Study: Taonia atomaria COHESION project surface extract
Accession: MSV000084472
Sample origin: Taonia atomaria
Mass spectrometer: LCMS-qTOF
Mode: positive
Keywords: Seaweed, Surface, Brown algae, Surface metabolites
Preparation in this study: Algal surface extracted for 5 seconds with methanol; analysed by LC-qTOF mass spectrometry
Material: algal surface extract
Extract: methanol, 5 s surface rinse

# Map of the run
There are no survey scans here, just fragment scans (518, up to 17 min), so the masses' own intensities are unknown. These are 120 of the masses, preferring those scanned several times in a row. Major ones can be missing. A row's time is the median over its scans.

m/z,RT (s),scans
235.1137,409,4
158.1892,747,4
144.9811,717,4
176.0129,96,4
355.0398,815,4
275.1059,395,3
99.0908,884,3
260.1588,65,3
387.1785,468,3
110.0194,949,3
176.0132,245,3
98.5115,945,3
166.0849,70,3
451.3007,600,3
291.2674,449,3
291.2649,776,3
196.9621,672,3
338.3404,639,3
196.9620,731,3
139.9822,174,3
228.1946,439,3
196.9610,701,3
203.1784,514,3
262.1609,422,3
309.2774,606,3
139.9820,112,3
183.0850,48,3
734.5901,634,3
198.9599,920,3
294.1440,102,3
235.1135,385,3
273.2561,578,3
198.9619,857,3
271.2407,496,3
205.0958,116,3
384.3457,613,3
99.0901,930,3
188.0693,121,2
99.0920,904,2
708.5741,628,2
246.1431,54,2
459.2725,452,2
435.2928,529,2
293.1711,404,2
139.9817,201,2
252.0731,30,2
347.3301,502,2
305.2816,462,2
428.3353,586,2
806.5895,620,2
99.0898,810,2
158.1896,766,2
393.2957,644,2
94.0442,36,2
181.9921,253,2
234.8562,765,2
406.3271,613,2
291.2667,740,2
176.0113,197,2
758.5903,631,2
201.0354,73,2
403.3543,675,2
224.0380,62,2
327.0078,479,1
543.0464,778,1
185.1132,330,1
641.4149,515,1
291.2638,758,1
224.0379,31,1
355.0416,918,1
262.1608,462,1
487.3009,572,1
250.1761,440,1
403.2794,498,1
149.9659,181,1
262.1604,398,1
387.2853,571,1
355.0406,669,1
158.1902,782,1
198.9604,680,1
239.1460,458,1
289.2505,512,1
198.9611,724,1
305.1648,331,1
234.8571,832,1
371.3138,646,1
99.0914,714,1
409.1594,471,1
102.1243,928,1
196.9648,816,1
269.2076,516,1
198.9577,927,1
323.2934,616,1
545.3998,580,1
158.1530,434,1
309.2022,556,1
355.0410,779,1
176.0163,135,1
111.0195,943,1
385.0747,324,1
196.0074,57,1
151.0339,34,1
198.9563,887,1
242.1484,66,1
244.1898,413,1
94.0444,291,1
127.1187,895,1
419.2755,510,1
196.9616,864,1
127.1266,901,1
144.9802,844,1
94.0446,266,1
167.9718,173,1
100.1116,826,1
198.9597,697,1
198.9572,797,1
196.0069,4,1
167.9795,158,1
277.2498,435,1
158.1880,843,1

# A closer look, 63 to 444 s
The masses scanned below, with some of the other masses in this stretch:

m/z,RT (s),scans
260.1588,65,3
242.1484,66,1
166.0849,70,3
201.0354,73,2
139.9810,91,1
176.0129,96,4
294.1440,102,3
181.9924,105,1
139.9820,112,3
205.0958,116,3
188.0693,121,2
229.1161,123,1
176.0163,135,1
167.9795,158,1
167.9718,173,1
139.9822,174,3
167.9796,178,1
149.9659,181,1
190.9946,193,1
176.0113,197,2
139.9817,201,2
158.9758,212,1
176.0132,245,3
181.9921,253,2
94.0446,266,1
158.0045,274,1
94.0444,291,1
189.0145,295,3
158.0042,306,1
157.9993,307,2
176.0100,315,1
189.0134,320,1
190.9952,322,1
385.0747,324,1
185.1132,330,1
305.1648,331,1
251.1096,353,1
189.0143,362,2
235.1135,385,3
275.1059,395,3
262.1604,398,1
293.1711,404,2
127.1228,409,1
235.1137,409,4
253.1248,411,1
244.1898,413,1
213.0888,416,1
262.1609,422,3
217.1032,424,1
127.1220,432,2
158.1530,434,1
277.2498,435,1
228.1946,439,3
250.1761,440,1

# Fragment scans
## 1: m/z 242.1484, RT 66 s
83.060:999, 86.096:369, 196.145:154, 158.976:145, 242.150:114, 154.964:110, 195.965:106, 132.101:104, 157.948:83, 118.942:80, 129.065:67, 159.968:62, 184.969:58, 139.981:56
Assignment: Likely formula C11H19N3O3 ([M+H]+, ion C11H20N3O3+). Likely class: Carboxylic acids and derivatives.
Peak assignments:
- 83.060 C4H7N2+
- 86.096 C5H12N+
- 129.065 C5H9N2O2+
- 196.145 C10H18N3O+ loss of CH2O2
- 242.150 precursor

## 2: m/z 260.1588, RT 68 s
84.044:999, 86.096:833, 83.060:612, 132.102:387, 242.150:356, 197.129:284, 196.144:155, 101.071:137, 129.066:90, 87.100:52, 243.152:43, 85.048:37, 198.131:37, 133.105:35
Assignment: Tentatively Gln-Leu, CC(C)CC(NC(=O)C(N)CCC(N)=O)C(=O)O or a related isomer (C11H21N3O4, [M+H]+). Likely class: Carboxylic acids and derivatives.
Peak assignments:
- 83.060 C4H7N2+
- 84.044 C4H6NO+
- 86.096 C5H12N+
- 101.071 C4H9N2O+
- 129.066 C5H9N2O2+
- 132.102 C6H14NO2+
- 196.144 C10H18N3O+ loss of CH2O2 + H2O
- 197.129 C10H17N2O2+ loss of CH5NO2
- 242.150 C11H20N3O3+ loss of H2O

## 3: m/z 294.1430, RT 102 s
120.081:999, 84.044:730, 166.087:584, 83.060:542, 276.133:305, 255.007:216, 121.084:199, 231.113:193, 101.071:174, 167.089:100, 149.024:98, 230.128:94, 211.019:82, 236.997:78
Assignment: [M+H]+ of C14H19N3O4; probably Gln-Phe, NC(=O)CCC(N)C(=O)NC(Cc1ccccc1)C(=O)O or a near isomer. Likely class: Carboxylic acids and derivatives.
Peak assignments:
- 83.060 C4H7N2+
- 84.044 C4H6NO+
- 101.071 C4H9N2O+
- 120.081 C8H10N+
- 149.024 C8H5O3+
- 166.087 C9H12NO2+
- 230.128 C13H16N3O+ loss of CH2O2 + H2O
- 231.113 C13H15N2O2+ loss of CH5NO2
- 276.133 C14H18N3O3+ loss of H2O

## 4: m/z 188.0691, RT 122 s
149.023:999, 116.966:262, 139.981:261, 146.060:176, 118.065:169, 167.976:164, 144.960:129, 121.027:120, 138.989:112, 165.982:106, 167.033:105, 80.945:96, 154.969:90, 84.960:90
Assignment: Composition C11H10NO2+; not identified further. This ion alone may not settle the call. Much of the strong signal is not assigned to this ion.

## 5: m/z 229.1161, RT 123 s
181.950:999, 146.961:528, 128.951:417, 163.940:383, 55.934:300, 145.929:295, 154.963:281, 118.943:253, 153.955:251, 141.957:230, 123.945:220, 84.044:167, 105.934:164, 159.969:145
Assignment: By mass alone: 84.044 C4H6NO+. No formula scored well. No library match.

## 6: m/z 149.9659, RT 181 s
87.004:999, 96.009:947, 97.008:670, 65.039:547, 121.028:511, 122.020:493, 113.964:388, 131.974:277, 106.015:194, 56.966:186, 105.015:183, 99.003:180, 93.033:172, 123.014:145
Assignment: No formula scored well. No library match.

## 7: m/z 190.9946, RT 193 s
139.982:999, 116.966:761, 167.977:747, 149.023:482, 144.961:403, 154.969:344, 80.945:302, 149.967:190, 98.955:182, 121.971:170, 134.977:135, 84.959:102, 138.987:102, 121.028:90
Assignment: Likely inorganic or metal-containing ion.

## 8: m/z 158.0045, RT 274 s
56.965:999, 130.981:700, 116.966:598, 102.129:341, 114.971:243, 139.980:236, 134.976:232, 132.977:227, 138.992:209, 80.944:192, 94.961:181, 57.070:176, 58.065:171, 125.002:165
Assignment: Likely inorganic or metal-containing ion.

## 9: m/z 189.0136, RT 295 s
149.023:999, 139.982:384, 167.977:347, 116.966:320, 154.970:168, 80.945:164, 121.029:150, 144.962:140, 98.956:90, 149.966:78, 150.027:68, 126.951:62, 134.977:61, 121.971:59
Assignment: Likely inorganic or metal-containing ion.

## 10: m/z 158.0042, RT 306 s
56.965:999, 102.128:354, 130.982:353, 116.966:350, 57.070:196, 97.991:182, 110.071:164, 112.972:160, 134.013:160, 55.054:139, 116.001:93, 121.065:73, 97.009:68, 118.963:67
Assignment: No formula scored well. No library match.

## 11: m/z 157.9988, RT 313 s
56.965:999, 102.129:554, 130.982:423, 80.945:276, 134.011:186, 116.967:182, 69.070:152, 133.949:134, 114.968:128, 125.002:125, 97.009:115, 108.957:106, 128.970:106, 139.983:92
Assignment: Likely inorganic or metal-containing ion.

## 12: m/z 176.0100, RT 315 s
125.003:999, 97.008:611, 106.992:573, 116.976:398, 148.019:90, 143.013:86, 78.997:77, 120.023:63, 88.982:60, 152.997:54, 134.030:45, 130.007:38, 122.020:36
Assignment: Ranked ion formulas (unconfirmed): C5H7NO4P+ 0.14. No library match.

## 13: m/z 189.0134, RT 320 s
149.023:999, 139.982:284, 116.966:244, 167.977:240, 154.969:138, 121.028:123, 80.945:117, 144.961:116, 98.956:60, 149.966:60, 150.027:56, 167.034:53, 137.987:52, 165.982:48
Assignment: Likely inorganic or metal-containing ion.

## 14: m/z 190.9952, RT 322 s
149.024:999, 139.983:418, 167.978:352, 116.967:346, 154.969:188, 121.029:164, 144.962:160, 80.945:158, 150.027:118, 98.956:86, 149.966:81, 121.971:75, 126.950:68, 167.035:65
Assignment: Likely inorganic or metal-containing ion.

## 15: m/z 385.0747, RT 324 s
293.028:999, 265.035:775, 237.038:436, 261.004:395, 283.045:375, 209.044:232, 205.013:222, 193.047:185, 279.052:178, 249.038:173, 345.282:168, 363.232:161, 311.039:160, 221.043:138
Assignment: Losses from the precursor: C6H8O6 to 209.044, C6H12O6 to 205.013. No formula scored well. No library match.

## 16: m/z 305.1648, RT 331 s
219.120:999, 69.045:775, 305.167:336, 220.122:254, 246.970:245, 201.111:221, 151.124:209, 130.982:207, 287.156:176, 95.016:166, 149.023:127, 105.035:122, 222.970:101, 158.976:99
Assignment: Losses from the precursor: H2O to 287.156. By mass alone: 151.124 C9H15N2+, 69.045 C3H5N2+. No formula scored well. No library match.

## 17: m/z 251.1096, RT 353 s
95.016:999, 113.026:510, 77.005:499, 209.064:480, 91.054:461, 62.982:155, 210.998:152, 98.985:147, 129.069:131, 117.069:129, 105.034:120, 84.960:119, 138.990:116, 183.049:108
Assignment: Losses from the precursor: C3H6 to 209.064, C5H8 to 183.049. By mass alone: 129.069 C10H9+, 117.069 C9H9+, 91.054 C7H7+. No formula scored well. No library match.

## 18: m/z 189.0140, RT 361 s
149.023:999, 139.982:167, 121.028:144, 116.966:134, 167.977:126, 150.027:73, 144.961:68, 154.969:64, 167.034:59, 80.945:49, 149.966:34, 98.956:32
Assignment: Likely inorganic or metal-containing ion.

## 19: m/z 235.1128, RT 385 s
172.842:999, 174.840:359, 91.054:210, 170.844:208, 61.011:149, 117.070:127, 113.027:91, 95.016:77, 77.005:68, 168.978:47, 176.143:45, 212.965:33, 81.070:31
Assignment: By mass alone: 117.070 C9H9+, 91.054 C7H7+. No formula scored well. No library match.

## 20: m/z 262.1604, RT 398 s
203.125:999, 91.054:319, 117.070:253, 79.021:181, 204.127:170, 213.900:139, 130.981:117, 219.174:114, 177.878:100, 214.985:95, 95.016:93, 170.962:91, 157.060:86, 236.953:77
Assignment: By mass alone: 117.070 C9H9+, 91.054 C7H7+. No formula scored well. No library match.

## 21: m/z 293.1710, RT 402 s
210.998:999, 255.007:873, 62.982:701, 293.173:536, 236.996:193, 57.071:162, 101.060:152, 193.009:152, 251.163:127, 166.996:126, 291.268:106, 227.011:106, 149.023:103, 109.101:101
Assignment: Losses from the precursor: C2H2O to 251.163. By mass alone: 109.101 C8H13+, 57.071 C4H9+. No formula scored well. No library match.

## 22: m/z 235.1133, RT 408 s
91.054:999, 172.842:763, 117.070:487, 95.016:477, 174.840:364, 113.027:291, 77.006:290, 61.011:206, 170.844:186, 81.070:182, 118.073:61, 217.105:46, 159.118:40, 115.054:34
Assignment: By mass alone: 117.070 C9H9+, 91.054 C7H7+, 81.070 C6H9+. No formula scored well. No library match.

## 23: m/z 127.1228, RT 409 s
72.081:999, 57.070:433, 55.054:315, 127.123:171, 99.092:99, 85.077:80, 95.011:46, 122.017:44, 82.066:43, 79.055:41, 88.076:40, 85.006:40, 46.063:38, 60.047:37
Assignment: Likely formula C7H14N2 ([M+H]+, ion C7H15N2+).
Peak assignments:
- 55.054 C4H7+ loss of C3H8N2
- 57.070 C4H9+ loss of C3H6N2
- 72.081 C4H10N+ loss of C3H5N
- 85.077 C4H9N2+ loss of C3H6
- 99.092 C5H11N2+ loss of C2H4
- 127.123 precursor

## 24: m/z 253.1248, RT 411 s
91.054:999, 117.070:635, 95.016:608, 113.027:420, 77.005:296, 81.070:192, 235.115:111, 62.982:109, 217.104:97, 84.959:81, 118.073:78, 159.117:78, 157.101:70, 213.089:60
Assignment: Tentative composition C14H21O2S+.
Peak assignments:
- 77.005 C2H5OS+
- 81.070 C6H9+
- 91.054 C7H7+
- 95.016 C2H7O2S+
- 117.070 C9H9+
- 157.101 C12H13+
- 159.117 C12H15+ loss of C2H6O2S
- 217.104 C14H17S+ loss of 2 H2O
- 235.115 C14H19OS+ loss of H2O

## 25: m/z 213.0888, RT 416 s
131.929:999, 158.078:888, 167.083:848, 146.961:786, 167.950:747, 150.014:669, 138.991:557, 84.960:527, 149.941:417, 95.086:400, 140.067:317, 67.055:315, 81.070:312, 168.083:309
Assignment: By mass alone: 95.086 C7H11+, 81.070 C6H9+, 67.055 C5H7+. No formula scored well. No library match.

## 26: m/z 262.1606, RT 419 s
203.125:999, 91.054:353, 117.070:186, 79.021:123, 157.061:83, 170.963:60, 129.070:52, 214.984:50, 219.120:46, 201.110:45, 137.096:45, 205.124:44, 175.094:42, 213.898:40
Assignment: By mass alone: 129.070 C10H9+, 117.070 C9H9+, 91.054 C7H7+. No formula scored well. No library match.

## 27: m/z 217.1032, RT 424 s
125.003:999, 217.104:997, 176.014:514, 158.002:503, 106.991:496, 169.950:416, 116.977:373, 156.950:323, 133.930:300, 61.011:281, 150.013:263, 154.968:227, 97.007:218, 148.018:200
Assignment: No formula scored well. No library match.

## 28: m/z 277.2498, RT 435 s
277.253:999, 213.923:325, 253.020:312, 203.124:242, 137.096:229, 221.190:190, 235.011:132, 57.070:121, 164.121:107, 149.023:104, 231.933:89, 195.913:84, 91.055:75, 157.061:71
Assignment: Losses from the precursor: C4H8 to 221.190. By mass alone: 57.070 C4H9+. No formula scored well. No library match.

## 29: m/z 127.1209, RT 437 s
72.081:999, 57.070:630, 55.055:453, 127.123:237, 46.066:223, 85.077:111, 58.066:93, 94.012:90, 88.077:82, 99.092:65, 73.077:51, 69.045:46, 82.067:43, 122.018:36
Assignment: By mass alone: 72.081 C4H10N+, 46.066 C2H8N+. No formula scored well. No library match.

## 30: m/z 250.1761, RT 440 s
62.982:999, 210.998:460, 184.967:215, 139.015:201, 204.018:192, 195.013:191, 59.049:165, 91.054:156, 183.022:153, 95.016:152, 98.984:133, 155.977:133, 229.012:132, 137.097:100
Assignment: Tentative composition C13H25NNaO2+. This ion alone may not settle the call. Much of the strong signal is not assigned to this ion.

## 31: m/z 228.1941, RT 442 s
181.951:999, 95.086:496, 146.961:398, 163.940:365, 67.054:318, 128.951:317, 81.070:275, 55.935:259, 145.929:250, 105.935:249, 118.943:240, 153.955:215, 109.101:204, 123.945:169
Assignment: Likely formula C13H22O2 ([M+NH4]+, ion C13H26NO2+). Much of the strong signal is not assigned to this ion.

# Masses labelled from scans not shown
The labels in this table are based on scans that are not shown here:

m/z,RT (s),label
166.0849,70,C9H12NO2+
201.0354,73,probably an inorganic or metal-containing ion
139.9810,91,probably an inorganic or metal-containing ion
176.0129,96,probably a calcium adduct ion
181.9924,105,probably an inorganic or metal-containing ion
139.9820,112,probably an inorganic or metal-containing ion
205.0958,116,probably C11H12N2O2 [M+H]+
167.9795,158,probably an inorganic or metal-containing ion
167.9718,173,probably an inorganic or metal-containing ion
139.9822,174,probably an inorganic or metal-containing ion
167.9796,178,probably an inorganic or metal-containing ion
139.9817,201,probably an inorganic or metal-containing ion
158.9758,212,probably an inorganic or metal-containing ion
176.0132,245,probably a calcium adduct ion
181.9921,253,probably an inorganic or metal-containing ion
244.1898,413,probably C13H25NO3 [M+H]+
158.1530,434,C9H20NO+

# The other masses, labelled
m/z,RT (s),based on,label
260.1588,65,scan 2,"tentatively Gln-Leu or an isomer, C11H21N3O4 [M+H]+"
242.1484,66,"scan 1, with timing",probably [M+H-H2O]+ of the molecule that gives 260.1588 (tentatively Gln-Leu or an isomer)
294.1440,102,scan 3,"likely Gln-Phe or an isomer, C14H19N3O4 [M+H]+"
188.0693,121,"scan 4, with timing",probably [M+H-NH3]+ of the molecule that gives 205.0958 (C11H12N2O2)
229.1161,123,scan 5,unassigned
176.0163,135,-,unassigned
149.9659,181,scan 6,unassigned
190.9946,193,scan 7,probably an inorganic or metal-containing ion
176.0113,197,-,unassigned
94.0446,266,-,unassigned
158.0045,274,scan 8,probably an inorganic or metal-containing ion
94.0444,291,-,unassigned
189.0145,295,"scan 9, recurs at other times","probably an inorganic or metal-containing ion (perhaps background, or a peak's tail)"
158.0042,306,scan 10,unassigned
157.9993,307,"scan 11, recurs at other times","probably an inorganic or metal-containing ion (perhaps background, or a peak's tail)"
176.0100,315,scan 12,unassigned
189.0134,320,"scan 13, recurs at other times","probably an inorganic or metal-containing ion (perhaps background, or a peak's tail)"
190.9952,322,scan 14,probably an inorganic or metal-containing ion
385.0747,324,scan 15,unassigned
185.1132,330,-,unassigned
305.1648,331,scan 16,unassigned
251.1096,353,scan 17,unassigned
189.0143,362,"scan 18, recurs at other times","probably an inorganic or metal-containing ion (perhaps background, or a peak's tail)"
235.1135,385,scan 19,unassigned
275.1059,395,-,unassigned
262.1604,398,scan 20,unassigned
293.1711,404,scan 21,unassigned
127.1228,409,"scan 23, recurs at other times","probably C7H14N2 [M+H]+ (perhaps background, or a peak's tail)"
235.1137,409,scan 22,unassigned
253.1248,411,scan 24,tentatively C14H21O2S+
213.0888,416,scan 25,unassigned
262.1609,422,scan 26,unassigned
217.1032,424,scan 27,unassigned
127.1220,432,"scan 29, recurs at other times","unassigned (perhaps background, or a peak's tail)"
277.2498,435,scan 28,unassigned
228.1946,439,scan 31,probably C13H22O2 [M+NH4]+ (the spectrum may be mixed)
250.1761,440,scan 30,tentatively C13H25NNaO2+ (the spectrum may be mixed)

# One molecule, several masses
- At 65 s, 2 masses probably come from one molecule, tentatively Gln-Leu or an isomer (C11H21N3O4): 260.1588 [M+H]+ and 242.1484 [M+H-H2O]+.
- At 116 s, 2 masses probably come from one molecule, C11H12N2O2: 205.0958 [M+H]+ and 188.0693 [M+H-NH3]+.